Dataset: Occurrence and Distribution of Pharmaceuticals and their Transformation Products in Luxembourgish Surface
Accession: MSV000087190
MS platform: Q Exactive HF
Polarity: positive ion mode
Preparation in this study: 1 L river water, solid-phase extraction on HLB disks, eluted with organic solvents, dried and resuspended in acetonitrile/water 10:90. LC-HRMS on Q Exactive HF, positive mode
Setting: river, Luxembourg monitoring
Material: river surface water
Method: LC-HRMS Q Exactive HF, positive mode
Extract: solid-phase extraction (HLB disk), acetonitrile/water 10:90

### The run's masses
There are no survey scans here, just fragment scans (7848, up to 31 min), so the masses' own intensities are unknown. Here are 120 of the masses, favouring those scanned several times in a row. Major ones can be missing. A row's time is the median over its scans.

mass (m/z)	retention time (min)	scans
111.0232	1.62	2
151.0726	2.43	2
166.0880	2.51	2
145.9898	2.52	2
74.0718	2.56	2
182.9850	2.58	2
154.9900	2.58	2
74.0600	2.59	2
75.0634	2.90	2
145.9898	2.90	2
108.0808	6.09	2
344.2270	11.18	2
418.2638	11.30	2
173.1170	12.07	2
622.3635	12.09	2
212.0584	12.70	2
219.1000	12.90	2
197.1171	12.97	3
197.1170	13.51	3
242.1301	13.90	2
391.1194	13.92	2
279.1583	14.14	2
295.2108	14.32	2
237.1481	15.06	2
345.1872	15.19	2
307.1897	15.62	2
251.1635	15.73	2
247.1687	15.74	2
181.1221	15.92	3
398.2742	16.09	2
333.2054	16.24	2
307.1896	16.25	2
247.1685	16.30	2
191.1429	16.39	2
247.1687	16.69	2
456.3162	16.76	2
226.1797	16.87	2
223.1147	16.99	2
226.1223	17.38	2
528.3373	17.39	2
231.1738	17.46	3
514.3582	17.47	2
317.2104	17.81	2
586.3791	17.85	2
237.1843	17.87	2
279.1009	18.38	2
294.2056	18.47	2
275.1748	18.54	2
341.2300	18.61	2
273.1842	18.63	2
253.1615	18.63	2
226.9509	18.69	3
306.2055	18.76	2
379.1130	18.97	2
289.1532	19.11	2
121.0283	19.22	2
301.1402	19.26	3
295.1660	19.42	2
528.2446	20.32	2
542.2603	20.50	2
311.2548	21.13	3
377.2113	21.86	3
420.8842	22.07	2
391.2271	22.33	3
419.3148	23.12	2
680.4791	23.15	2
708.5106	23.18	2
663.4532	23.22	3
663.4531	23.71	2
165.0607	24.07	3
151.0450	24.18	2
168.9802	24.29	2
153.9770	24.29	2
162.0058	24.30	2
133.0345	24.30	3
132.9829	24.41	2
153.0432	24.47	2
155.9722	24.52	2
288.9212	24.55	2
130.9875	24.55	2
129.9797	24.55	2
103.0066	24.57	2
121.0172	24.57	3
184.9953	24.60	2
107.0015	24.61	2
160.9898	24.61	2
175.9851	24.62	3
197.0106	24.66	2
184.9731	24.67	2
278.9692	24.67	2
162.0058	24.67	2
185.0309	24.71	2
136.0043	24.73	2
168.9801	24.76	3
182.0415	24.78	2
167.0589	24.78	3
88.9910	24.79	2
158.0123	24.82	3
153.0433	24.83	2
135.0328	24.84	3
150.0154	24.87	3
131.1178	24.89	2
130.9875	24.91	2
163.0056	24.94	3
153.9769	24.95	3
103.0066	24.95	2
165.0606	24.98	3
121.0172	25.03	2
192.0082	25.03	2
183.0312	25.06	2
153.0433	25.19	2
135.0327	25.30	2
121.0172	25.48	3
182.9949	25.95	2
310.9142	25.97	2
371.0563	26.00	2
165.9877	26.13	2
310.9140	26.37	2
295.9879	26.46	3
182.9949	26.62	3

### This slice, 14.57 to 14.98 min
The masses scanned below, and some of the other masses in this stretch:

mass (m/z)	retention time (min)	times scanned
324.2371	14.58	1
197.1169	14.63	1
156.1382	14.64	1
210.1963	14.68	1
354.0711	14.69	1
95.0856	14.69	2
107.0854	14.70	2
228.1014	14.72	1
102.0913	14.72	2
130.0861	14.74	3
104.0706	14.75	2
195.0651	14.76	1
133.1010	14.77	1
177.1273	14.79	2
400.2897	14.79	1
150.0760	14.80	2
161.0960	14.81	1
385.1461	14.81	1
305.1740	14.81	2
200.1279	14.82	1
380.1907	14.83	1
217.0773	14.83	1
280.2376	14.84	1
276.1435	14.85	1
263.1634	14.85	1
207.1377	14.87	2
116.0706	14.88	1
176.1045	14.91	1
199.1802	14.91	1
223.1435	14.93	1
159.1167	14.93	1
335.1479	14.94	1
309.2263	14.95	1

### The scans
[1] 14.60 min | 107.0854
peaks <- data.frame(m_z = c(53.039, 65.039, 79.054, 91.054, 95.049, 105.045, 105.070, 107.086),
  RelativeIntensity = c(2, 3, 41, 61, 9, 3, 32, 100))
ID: Ion formula C8H11+; adduct and structure open. May be an in-source fragment.
Fragment ions: 107.086 = C8H11+ (precursor); 91.054 = C7H7+ (loss of CH4); 79.054 = C6H7+ (loss of C2H4); 65.039 = C5H5+ (loss of C3H6); 53.039 = C4H5+ (loss of C4H6)

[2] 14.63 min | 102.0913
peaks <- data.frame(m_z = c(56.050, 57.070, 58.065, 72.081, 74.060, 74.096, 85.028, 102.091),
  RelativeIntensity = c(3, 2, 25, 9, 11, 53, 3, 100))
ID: Ion formula C5H12NO+; adduct and structure open.
Fragment ions: 102.091 = C5H12NO+ (precursor); 74.096 = C4H12N+ (loss of CO); 74.060 = C3H8NO+ (loss of C2H4); 72.081 = C4H10N+ (loss of CH2O); 58.065 = C3H8N+ (loss of C2H4O); 57.070 = C4H9+ (loss of CH3NO); 56.050 = C3H6N+ (loss of C2H6O)

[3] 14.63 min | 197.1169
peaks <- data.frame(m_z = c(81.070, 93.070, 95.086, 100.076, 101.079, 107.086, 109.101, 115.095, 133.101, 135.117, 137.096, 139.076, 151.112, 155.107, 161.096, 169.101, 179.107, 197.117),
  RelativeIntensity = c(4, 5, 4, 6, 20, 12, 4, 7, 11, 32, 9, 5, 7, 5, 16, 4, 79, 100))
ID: Tentative: Loliolide (C11H16O3, [M+H]+), CC1(C)CC(O)CC2(C)OC(=O)C=C12, or a close isomer. Class: Organoheterocyclic compounds > Benzofurans.
Fragment ions: 197.117 = C11H17O3+ (precursor); 179.107 = C11H15O2+ (loss of H2O); 161.096 = C11H13O+ (loss of 2 H2O); 151.112 = C10H15O+ (loss of CH2O2); 137.096 = C9H13O+ (loss of C2H4O2); 135.117 = C10H15+ (loss of CH2O3); 133.101 = C10H13+ (loss of CH2O2 + H2O); 109.101 = C8H13+ (loss of C3H4O3); 107.086 = C8H11+ (loss of C3H6O3); 95.086 = C7H11+; 93.070 = C7H9+; 81.070 = C6H9+

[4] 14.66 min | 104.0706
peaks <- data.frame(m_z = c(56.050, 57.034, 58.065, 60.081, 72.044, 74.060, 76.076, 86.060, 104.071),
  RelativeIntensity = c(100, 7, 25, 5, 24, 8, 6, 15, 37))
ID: Ion formula C4H10NO2+; adduct and structure open. May be an in-source fragment.
Fragment ions: 104.071 = C4H10NO2+ (precursor); 86.060 = C4H8NO+ (loss of H2O); 76.076 = C3H10NO+ (loss of CO); 74.060 = C3H8NO+ (loss of CH2O); 72.044 = C3H6NO+ (loss of CH4O); 60.081 = C3H10N+ (loss of CO2); 58.065 = C3H8N+ (loss of CH2O2); 57.034 = C3H5O+ (loss of CH5NO); 56.050 = C3H6N+ (loss of CH4O2)

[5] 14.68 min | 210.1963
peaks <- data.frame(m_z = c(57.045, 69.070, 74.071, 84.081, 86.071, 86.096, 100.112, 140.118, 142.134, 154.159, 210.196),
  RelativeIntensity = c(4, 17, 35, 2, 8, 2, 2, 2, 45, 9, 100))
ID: C12H24N3+; most likely C12H23N3 as [M+H]+. No structure assigned. Likely class: Organonitrogen compounds.
Fragment ions: 210.196 = C12H24N3+ (precursor); 154.159 = C10H20N+ (loss of C2H4N2); 142.134 = C7H16N3+ (loss of C5H8); 140.118 = C7H14N3+ (loss of C5H10); 100.112 = C6H14N+; 86.096 = C5H12N+; 86.071 = C3H8N3+; 84.081 = C5H10N+; 69.070 = C5H9+; 57.045 = C2H5N2+
Chance of each structure for C12H23N3 [M+H]+: CC(C)=CCNC(=N)N(C)CC=C(C)C (in silico), p=0.13; something else, p=0.87

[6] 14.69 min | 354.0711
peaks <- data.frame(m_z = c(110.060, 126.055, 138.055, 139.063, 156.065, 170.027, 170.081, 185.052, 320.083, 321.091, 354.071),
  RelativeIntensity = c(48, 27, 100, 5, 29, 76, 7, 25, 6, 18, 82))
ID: C15H13F2N3O3S, seen as [M+H]+. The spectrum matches 4'-O-Demethyl pantoprazole sulfide, COc1c(CSc2nc3ccc(OC(F)F)cc3[nH]2)[nH]ccc1=O (MSI level 2).
Fragment ions: 354.071 = C15H14F2N3O3S+ (precursor); 321.091 = C15H13F2N3O3+•; 320.083 = C15H12F2N3O3+ (loss of H2S); 170.027 = C7H8NO2S+ (piece *SCc1[nH]ccc(=O)c1OC); 138.055 = C7H8NO2+ (piece *Cc1[nH]ccc(=O)c1OC); 126.055 = C6H8NO2+ (piece *c1[nH]ccc(=O)c1OC); 110.060 = C6H8NO+

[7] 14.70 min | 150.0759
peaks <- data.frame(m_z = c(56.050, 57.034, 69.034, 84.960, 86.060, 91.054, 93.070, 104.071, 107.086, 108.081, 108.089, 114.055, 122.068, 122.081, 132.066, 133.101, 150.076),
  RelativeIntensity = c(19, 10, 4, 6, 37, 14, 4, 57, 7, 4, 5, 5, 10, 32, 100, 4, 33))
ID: C5H12NO4+; most likely C5H11NO4 as [M+H]+. No structure assigned.
Fragment ions: 150.076 = C5H12NO4+ (precursor); 132.066 = C5H10NO3+ (loss of H2O); 122.081 = C4H12NO3+ (loss of CO); 114.055 = C5H8NO2+ (loss of 2 H2O); 104.071 = C4H10NO2+ (loss of CH2O2); 86.060 = C4H8NO+ (loss of CH2O2 + H2O); 69.034 = C4H5O+; 57.034 = C3H5O+ (loss of C2H7NO3); 56.050 = C3H6N+ (loss of C2H6O4)
Chance of each structure for C5H11NO4 [M+H]+: N-[1,3-dihydroxy-2-(hydroxymethyl)propan-2-yl]formamide, O=CNC(CO)(CO)CO, p=0.48; N-(2,3,4-trihydroxybutyl)formamide, O=CNCC(O)C(O)CO, p=0.10; something else, p=0.42

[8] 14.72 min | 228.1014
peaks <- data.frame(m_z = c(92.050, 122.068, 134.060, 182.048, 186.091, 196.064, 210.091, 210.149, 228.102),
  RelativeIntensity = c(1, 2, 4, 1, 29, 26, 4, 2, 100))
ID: C14H14NO2+; most likely C14H13NO2 as [M+H]+. No structure assigned.
Fragment ions: 228.102 = C14H14NO2+ (precursor); 210.091 = C14H12NO+ (loss of H2O); 186.091 = C12H12NO+ (loss of C2H2O); 134.060 = C8H8NO+ (loss of C6H6O); 92.050 = C6H6N+

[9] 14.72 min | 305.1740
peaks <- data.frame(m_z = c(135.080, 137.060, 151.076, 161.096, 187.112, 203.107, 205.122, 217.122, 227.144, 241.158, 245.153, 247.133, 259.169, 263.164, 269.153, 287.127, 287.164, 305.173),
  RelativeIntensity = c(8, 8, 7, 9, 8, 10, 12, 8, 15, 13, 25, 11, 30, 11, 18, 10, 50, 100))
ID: Ion formula C18H25O4+; adduct and structure open.
Fragment ions: 305.173 = C18H25O4+ (precursor); 287.164 = C18H23O3+ (loss of H2O); 269.153 = C18H21O2+ (loss of 2 H2O); 263.164 = C16H23O3+ (loss of C2H2O); 259.169 = C17H23O2+ (loss of CH2O2); 247.133 = C15H19O3+ (loss of C3H6O); 245.153 = C16H21O2+ (loss of C2H4O2); 241.158 = C17H21O+ (loss of CH2O2 + H2O); 227.144 = C16H19O+ (loss of C2H6O3); 217.122 = C14H17O2+ (loss of C4H8O2); 205.122 = C13H17O2+; 203.107 = C13H15O2+; 187.112 = C13H15O+; 161.096 = C11H13O+; 151.076 = C9H11O2+; 137.060 = C8H9O2+; 135.080 = C9H11O+

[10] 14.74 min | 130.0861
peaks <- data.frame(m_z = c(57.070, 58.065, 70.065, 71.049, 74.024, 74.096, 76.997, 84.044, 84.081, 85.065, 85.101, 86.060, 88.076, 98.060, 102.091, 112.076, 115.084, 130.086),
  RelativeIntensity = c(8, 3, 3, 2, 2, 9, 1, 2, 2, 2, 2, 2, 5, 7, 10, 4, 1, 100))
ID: Ion formula C6H12NO2+; adduct and structure open.
Fragment ions: 130.086 = C6H12NO2+ (precursor); 112.076 = C6H10NO+ (loss of H2O); 102.091 = C5H12NO+ (loss of CO); 98.060 = C5H8NO+ (loss of CH4O); 88.076 = C4H10NO+ (loss of C2H2O); 86.060 = C4H8NO+ (loss of C2H4O); 85.065 = C5H9O+ (loss of CH3NO); 84.081 = C5H10N+ (loss of CH2O2); 84.044 = C4H6NO+ (loss of C2H6O); 74.096 = C4H12N+ (loss of C2O2); 74.024 = C2H4NO2+ (loss of C4H8); 71.049 = C4H7O+ (loss of C2H5NO); 70.065 = C4H8N+ (loss of C2H4O2); 58.065 = C3H8N+ (loss of C3H4O2); 57.070 = C4H9+ (loss of C2H3NO2)

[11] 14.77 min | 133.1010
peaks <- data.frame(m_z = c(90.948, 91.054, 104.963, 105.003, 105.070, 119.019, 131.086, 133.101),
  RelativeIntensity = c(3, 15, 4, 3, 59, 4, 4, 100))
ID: Ion formula C10H13+; adduct and structure open.
Fragment ions: 133.101 = C10H13+ (precursor); 105.070 = C8H9+ (loss of C2H4); 91.054 = C7H7+ (loss of C3H6)

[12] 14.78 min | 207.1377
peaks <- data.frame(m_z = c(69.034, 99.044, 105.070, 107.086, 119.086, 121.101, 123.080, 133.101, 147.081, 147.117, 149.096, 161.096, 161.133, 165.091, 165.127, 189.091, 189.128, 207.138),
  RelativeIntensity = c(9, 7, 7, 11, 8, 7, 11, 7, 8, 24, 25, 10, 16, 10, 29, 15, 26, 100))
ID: Ion formula C13H19O2+; adduct and structure open.
Fragment ions: 207.138 = C13H19O2+ (precursor); 189.128 = C13H17O+ (loss of H2O); 165.127 = C11H17O+ (loss of C2H2O); 165.091 = C10H13O2+ (loss of C3H6); 161.133 = C12H17+ (loss of CH2O2); 161.096 = C11H13O+ (loss of C2H6O); 149.096 = C10H13O+ (loss of C3H6O); 147.117 = C11H15+ (loss of C2H4O2); 147.081 = C10H11O+ (loss of C3H8O); 133.101 = C10H13+ (loss of C3H6O2); 123.080 = C8H11O+ (loss of C5H8O); 121.101 = C9H13+ (loss of C4H6O2); 119.086 = C9H11+ (loss of C4H8O2); 107.086 = C8H11+; 105.070 = C8H9+; 99.044 = C5H7O2+; 69.034 = C4H5O+

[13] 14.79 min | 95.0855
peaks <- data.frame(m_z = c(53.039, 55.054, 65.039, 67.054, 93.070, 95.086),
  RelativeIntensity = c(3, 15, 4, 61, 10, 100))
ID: Ion formula C7H11+; adduct and structure open. May be an in-source fragment.
Fragment ions: 95.086 = C7H11+ (precursor); 67.054 = C5H7+ (loss of C2H4); 65.039 = C5H5+ (loss of C2H6); 55.054 = C4H7+ (loss of C3H4); 53.039 = C4H5+ (loss of C3H6)

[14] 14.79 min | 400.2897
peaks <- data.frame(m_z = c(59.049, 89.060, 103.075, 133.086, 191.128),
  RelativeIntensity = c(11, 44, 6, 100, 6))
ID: C18H42NO8+; most likely C18H38O8 as [M+NH4]+. No structure assigned. Likely class: Organooxygen compounds.
Fragment ions: 191.128 = C9H19O4+; 133.086 = C6H13O3+; 103.075 = C5H11O2+; 89.060 = C4H9O2+; 59.049 = C3H7O+
Chance of each structure for C18H38O8 [M+NH4]+: CC(O)COC(C)COC(C)COC(C)COCCOCCOCCO (in silico), p=0.07; CC(CO)OCC(C)OCC(C)OCC(C)OCCOCCOCCO (in silico), p=0.06; something else, p=0.87

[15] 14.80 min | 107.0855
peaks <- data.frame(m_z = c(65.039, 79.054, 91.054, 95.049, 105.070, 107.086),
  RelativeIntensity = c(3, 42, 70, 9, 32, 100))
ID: Ion formula C8H11+; adduct and structure open.
Fragment ions: 107.086 = C8H11+ (precursor); 91.054 = C7H7+ (loss of CH4); 79.054 = C6H7+ (loss of C2H4); 65.039 = C5H5+ (loss of C3H6)
Chance of each structure for C8H12O [M+H-H2O]+: 2,5-dimethylcyclohexa-2,4-dien-1-ol, CC1=CC=C(C)C(O)C1, p=0.07; 1,5-dimethylcyclohexa-2,4-dien-1-ol, CC1=CC=CC(C)(O)C1, p=0.06; 1,4-dimethylcyclohexa-2,4-dien-1-ol, CC1=CCC(C)(O)C=C1, p=0.05; something else, p=0.82

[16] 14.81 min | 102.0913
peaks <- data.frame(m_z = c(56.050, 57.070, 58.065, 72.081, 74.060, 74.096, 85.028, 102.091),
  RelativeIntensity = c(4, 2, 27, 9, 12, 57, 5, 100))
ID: Ion formula C5H12NO+; adduct and structure open.
Fragment ions: 102.091 = C5H12NO+ (precursor); 74.096 = C4H12N+ (loss of CO); 74.060 = C3H8NO+ (loss of C2H4); 72.081 = C4H10N+ (loss of CH2O); 58.065 = C3H8N+ (loss of C2H4O); 57.070 = C4H9+ (loss of CH3NO); 56.050 = C3H6N+ (loss of C2H6O)

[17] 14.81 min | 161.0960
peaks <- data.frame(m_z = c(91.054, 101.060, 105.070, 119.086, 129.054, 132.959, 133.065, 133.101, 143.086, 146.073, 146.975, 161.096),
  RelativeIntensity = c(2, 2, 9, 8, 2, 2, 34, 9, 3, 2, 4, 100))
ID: Ion formula C11H13O+; adduct and structure open.
Fragment ions: 161.096 = C11H13O+ (precursor); 143.086 = C11H11+ (loss of H2O); 133.101 = C10H13+ (loss of CO); 133.065 = C9H9O+ (loss of C2H4); 119.086 = C9H11+ (loss of C2H2O); 105.070 = C8H9+ (loss of C3H4O); 91.054 = C7H7+ (loss of C4H6O)

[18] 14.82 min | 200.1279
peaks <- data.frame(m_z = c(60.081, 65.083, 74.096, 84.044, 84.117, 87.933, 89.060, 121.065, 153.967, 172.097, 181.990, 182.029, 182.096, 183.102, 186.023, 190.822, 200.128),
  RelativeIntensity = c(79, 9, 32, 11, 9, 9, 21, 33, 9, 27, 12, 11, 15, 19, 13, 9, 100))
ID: Ion formula C10H18NO3+; adduct and structure open.
Fragment ions: 200.128 = C10H18NO3+ (precursor); 183.102 = C10H15O3+ (loss of NH3); 172.097 = C8H14NO3+ (loss of C2H4); 121.065 = C8H9O+; 89.060 = C4H9O2+; 84.044 = C4H6NO+; 74.096 = C4H12N+; 60.081 = C3H10N+
Chance of each structure for C10H14O3 [M+NH4]+: 2-(2-phenoxyethoxy)ethanol, OCCOCCOc1ccccc1, p=0.12; something else, p=0.88

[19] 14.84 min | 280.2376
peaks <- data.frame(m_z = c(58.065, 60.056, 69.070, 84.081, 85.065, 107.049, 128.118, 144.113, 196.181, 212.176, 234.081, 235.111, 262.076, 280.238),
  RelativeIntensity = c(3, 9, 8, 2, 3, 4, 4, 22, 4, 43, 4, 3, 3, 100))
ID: C16H30N3O+; most likely C16H29N3O as [M+H]+. No structure assigned.
Fragment ions: 280.238 = C16H30N3O+ (precursor); 212.176 = C11H22N3O+ (loss of C5H8); 196.181 = C11H22N3+ (loss of C5H8O); 144.113 = C6H14N3O+; 128.118 = C6H14N3+; 107.049 = C7H7O+; 85.065 = C5H9O+; 84.081 = C5H10N+; 69.070 = C5H9+; 58.065 = C3H8N+

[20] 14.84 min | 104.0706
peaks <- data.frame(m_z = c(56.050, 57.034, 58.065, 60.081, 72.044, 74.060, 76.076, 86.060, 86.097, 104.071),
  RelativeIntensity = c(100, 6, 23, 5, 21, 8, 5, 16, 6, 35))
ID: Ion formula C4H10NO2+; adduct and structure open. May be an in-source fragment.
Fragment ions: 104.071 = C4H10NO2+ (precursor); 86.060 = C4H8NO+ (loss of H2O); 76.076 = C3H10NO+ (loss of CO); 74.060 = C3H8NO+ (loss of CH2O); 72.044 = C3H6NO+ (loss of CH4O); 60.081 = C3H10N+ (loss of CO2); 58.065 = C3H8N+ (loss of CH2O2); 57.034 = C3H5O+ (loss of CH5NO); 56.050 = C3H6N+ (loss of CH4O2)

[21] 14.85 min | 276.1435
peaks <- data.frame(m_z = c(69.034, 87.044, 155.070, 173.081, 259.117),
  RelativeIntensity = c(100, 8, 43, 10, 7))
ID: Ion formula C12H22NO6+; adduct and structure open.
Fragment ions: 259.117 = C12H19O6+ (loss of NH3); 173.081 = C8H13O4+; 155.070 = C8H11O3+; 87.044 = C4H7O2+; 69.034 = C4H5O+

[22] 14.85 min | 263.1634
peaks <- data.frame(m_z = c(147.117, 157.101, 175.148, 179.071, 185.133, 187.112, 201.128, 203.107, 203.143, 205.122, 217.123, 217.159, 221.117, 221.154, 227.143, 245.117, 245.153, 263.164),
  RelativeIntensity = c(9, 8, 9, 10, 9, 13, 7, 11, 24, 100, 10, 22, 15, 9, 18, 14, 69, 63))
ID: Ion formula C16H23O3+; adduct and structure open.
Fragment ions: 263.164 = C16H23O3+ (precursor); 245.153 = C16H21O2+ (loss of H2O); 227.143 = C16H19O+ (loss of 2 H2O); 221.154 = C14H21O2+ (loss of C2H2O); 221.117 = C13H17O3+ (loss of C3H6); 217.159 = C15H21O+ (loss of CH2O2); 217.123 = C14H17O2+ (loss of C2H6O); 205.122 = C13H17O2+ (loss of C3H6O); 203.143 = C14H19O+ (loss of C2H4O2); 203.107 = C13H15O2+ (loss of C3H8O); 201.128 = C14H17O+ (loss of C2H6O2); 187.112 = C13H15O+ (loss of C3H8O2); 185.133 = C14H17+ (loss of C2H6O3); 179.071 = C10H11O3+ (loss of C6H12); 175.148 = C13H19+ (loss of C3H4O3); 157.101 = C12H13+; 147.117 = C11H15+

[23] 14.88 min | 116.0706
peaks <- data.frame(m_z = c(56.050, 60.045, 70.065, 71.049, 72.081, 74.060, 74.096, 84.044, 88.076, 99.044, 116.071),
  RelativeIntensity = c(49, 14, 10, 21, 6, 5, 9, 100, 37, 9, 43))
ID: Ion formula C5H10NO2+; adduct and structure open.
Fragment ions: 116.071 = C5H10NO2+ (precursor); 99.044 = C5H7O2+ (loss of NH3); 88.076 = C4H10NO+ (loss of CO); 84.044 = C4H6NO+ (loss of CH4O); 74.060 = C3H8NO+ (loss of C2H2O); 72.081 = C4H10N+ (loss of CO2); 71.049 = C4H7O+ (loss of CH3NO); 70.065 = C4H8N+ (loss of CH2O2); 60.045 = C2H6NO+ (loss of C3H4O); 56.050 = C3H6N+ (loss of C2H4O2)

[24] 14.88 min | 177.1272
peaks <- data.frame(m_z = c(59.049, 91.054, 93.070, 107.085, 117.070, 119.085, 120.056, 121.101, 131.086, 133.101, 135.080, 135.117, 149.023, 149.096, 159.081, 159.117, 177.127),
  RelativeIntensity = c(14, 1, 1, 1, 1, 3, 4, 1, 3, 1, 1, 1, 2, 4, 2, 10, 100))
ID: Ion formula C12H17O+; adduct and structure open.
Fragment ions: 177.127 = C12H17O+ (precursor); 159.117 = C12H15+ (loss of H2O); 149.096 = C10H13O+ (loss of C2H4); 135.117 = C10H15+ (loss of C2H2O); 135.080 = C9H11O+ (loss of C3H6); 133.101 = C10H13+ (loss of C2H4O); 131.086 = C10H11+ (loss of C2H6O); 121.101 = C9H13+ (loss of C3H4O); 119.085 = C9H11+ (loss of C3H6O); 117.070 = C9H9+ (loss of C3H8O); 107.085 = C8H11+ (loss of C4H6O); 93.070 = C7H9+ (loss of C5H8O); 91.054 = C7H7+ (loss of C5H10O); 59.049 = C3H7O+

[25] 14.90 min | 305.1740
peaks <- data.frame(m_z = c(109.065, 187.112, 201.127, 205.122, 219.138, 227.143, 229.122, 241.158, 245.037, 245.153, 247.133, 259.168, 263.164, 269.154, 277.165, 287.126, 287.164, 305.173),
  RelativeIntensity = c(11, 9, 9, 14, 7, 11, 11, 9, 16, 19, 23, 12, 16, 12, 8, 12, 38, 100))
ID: Ion formula C18H25O4+; adduct and structure open.
Fragment ions: 305.173 = C18H25O4+ (precursor); 287.164 = C18H23O3+ (loss of H2O); 269.154 = C18H21O2+ (loss of 2 H2O); 263.164 = C16H23O3+ (loss of C2H2O); 259.168 = C17H23O2+ (loss of CH2O2); 247.133 = C15H19O3+ (loss of C3H6O); 245.153 = C16H21O2+ (loss of C2H4O2); 241.158 = C17H21O+ (loss of CH2O2 + H2O); 229.122 = C15H17O2+ (loss of C3H8O2); 227.143 = C16H19O+ (loss of C2H6O3); 219.138 = C14H19O2+ (loss of C4H6O2); 205.122 = C13H17O2+; 201.127 = C14H17O+; 187.112 = C13H15O+; 109.065 = C7H9O+

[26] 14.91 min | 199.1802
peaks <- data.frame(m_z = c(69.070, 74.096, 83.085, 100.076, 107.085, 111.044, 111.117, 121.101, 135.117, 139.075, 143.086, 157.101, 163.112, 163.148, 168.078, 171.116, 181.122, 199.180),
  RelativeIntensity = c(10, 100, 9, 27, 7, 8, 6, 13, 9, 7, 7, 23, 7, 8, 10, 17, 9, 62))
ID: C11H23N2O+; most likely C11H22N2O as [M+H]+. No structure assigned.
Fragment ions: 199.180 = C11H23N2O+ (precursor); 135.117 = C10H15+; 121.101 = C9H13+; 111.117 = C8H15+ (loss of C3H8N2O); 107.085 = C8H11+; 100.076 = C5H10NO+ (loss of C6H13N); 83.085 = C6H11+; 74.096 = C4H12N+; 69.070 = C5H9+
Chance of each structure for C11H22N2O [M+H]+: 3-cyclohexyl-1,1-diethylurea, CCN(CC)C(=O)NC1CCCCC1, p=0.26; something else, p=0.74

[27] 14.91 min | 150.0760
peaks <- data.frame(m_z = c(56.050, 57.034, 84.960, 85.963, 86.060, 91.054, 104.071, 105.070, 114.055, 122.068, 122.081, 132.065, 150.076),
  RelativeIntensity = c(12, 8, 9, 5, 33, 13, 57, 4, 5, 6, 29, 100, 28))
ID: C5H12NO4+; most likely C5H11NO4 as [M+H]+. No structure assigned.
Fragment ions: 150.076 = C5H12NO4+ (precursor); 132.065 = C5H10NO3+ (loss of H2O); 122.081 = C4H12NO3+ (loss of CO); 114.055 = C5H8NO2+ (loss of 2 H2O); 104.071 = C4H10NO2+ (loss of CH2O2); 86.060 = C4H8NO+ (loss of CH2O2 + H2O); 57.034 = C3H5O+ (loss of C2H7NO3); 56.050 = C3H6N+ (loss of C2H6O4)
Chance of each structure for C5H11NO4 [M+H]+: N-[1,3-dihydroxy-2-(hydroxymethyl)propan-2-yl]formamide, O=CNC(CO)(CO)CO, p=0.48; N-(2,3,4-trihydroxybutyl)formamide, O=CNCC(O)C(O)CO, p=0.10; something else, p=0.42

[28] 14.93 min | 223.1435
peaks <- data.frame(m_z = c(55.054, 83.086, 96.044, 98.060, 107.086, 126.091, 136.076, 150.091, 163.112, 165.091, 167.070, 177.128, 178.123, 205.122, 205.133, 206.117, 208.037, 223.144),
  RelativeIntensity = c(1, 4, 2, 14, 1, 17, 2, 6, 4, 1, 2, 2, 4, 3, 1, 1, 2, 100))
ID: Ion formula C12H19N2O2+; adduct and structure open.
Fragment ions: 223.144 = C12H19N2O2+ (precursor); 206.117 = C12H16NO2+ (loss of NH3); 205.133 = C12H17N2O+ (loss of H2O); 178.123 = C11H16NO+ (loss of CH3NO); 165.091 = C10H13O2+ (loss of C2H6N2); 163.112 = C11H15O+ (loss of CH4N2O); 150.091 = C9H12NO+ (loss of C3H7NO); 136.076 = C8H10NO+ (loss of C4H9NO); 126.091 = C7H12NO+ (loss of C5H7NO); 107.086 = C8H11+; 98.060 = C5H8NO+; 96.044 = C5H6NO+; 83.086 = C6H11+; 55.054 = C4H7+

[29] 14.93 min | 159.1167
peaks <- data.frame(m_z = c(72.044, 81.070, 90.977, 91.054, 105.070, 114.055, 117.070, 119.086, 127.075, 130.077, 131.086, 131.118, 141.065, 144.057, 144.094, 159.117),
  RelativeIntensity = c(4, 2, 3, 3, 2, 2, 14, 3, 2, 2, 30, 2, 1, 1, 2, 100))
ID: Ion formula C12H15+; adduct and structure open.
Fragment ions: 159.117 = C12H15+ (precursor); 131.086 = C10H11+ (loss of C2H4); 119.086 = C9H11+ (loss of C3H4); 117.070 = C9H9+ (loss of C3H6); 105.070 = C8H9+ (loss of C4H6); 91.054 = C7H7+ (loss of C5H8); 81.070 = C6H9+ (loss of C6H6)

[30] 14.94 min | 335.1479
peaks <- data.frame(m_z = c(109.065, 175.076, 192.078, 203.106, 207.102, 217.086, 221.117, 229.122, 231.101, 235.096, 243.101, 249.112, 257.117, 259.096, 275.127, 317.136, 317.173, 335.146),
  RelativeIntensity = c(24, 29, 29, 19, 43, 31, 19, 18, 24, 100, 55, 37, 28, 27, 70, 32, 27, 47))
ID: Ion formula C18H23O6+; adduct and structure open.
Fragment ions: 335.146 = C18H23O6+ (precursor); 317.136 = C18H21O5+ (loss of H2O); 275.127 = C16H19O4+ (loss of C2H4O2); 259.096 = C15H15O4+ (loss of C3H8O2); 257.117 = C16H17O3+ (loss of C2H6O3); 249.112 = C14H17O4+ (loss of C4H6O2); 243.101 = C15H15O3+ (loss of C3H8O3); 235.096 = C13H15O4+; 231.101 = C14H15O3+; 229.122 = C15H17O2+; 221.117 = C13H17O3+; 217.086 = C13H13O3+; 207.102 = C12H15O3+; 203.106 = C13H15O2+; 192.078 = C11H12O3+•; 175.076 = C11H11O2+; 109.065 = C7H9O+

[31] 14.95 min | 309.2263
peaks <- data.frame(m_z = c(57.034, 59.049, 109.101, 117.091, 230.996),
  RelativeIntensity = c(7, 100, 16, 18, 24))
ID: C15H33O6+; most likely C15H32O6 as [M+H]+. No structure assigned. Likely class: Organooxygen compounds.
Fragment ions: 117.091 = C6H13O2+; 109.101 = C8H13+; 59.049 = C3H7O+; 57.034 = C3H5O+
Chance of each structure for C15H32O6 [M+H]+: PPG (5), CC(O)COC(C)COC(C)COC(C)COC(C)CO, p=0.28; CC(O)COCC(C)OC(C)COCC(C)OC(C)CO, p=0.08; CC(O)COC(C)COCC(C)OCC(C)OCC(C)O, p=0.04; OCCCOCCCOCCCOCCCOCCCO, p=0.03; something else, p=0.57

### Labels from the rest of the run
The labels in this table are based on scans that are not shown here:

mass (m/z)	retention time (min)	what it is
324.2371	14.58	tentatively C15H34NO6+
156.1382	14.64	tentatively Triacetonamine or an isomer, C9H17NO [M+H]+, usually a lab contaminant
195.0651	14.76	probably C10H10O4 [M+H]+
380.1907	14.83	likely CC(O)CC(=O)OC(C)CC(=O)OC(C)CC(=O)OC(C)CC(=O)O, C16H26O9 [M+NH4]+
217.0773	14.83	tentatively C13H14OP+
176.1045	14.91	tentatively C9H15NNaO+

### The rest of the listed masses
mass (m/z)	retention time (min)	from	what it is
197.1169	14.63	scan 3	tentatively Loliolide or an isomer, C11H16O3 [M+H]+
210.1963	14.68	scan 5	probably C12H23N3 [M+H]+
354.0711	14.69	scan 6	putatively 4'-O-Demethyl pantoprazole sulfide, C15H13F2N3O3S [M+H]+
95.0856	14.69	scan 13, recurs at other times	C7H11+ (perhaps background, or a peak's tail)
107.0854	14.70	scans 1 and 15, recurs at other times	C8H11+ (perhaps background, or a peak's tail)
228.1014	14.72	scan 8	probably C14H13NO2 [M+H]+
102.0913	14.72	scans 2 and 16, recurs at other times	C5H12NO+ (perhaps background, or a peak's tail)
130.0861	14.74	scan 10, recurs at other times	C6H12NO2+ (perhaps background, or a peak's tail)
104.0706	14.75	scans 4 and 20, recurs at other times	C4H10NO2+ (perhaps background, or a peak's tail)
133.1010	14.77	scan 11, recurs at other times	C10H13+ (perhaps background, or a peak's tail)
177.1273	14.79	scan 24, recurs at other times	C12H17O+ (perhaps background, or a peak's tail)
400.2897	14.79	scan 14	probably C18H38O8 [M+NH4]+
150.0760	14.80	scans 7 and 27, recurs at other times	probably C5H11NO4 [M+H]+ (perhaps background, or a peak's tail)
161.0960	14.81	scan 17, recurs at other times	C11H13O+ (perhaps background, or a peak's tail)
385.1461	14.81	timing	probably [M+Na]+ of the molecule that gives 380.1907 (C16H26O9)
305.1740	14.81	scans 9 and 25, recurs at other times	C18H25O4+ (perhaps background, or a peak's tail)
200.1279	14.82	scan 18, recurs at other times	C10H18NO3+ (perhaps background, or a peak's tail)
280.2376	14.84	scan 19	probably C16H29N3O [M+H]+
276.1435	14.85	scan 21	C12H22NO6+
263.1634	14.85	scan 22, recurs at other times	C16H23O3+ (perhaps background, or a peak's tail)
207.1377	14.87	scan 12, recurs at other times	C13H19O2+ (perhaps background, or a peak's tail)
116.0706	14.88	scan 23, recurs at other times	C5H10NO2+ (perhaps background, or a peak's tail)
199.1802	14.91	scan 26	probably C11H22N2O [M+H]+
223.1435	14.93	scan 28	C12H19N2O2+
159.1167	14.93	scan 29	C12H15+
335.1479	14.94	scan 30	C18H23O6+
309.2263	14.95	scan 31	probably C15H32O6 [M+H]+

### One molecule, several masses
- At 14.83 min, 2 masses probably come from one molecule, likely CC(O)CC(=O)OC(C)CC(=O)OC(C)CC(=O)OC(C)CC(=O)O (C16H26O9): 380.1907 [M+NH4]+ and 385.1461 [M+Na]+.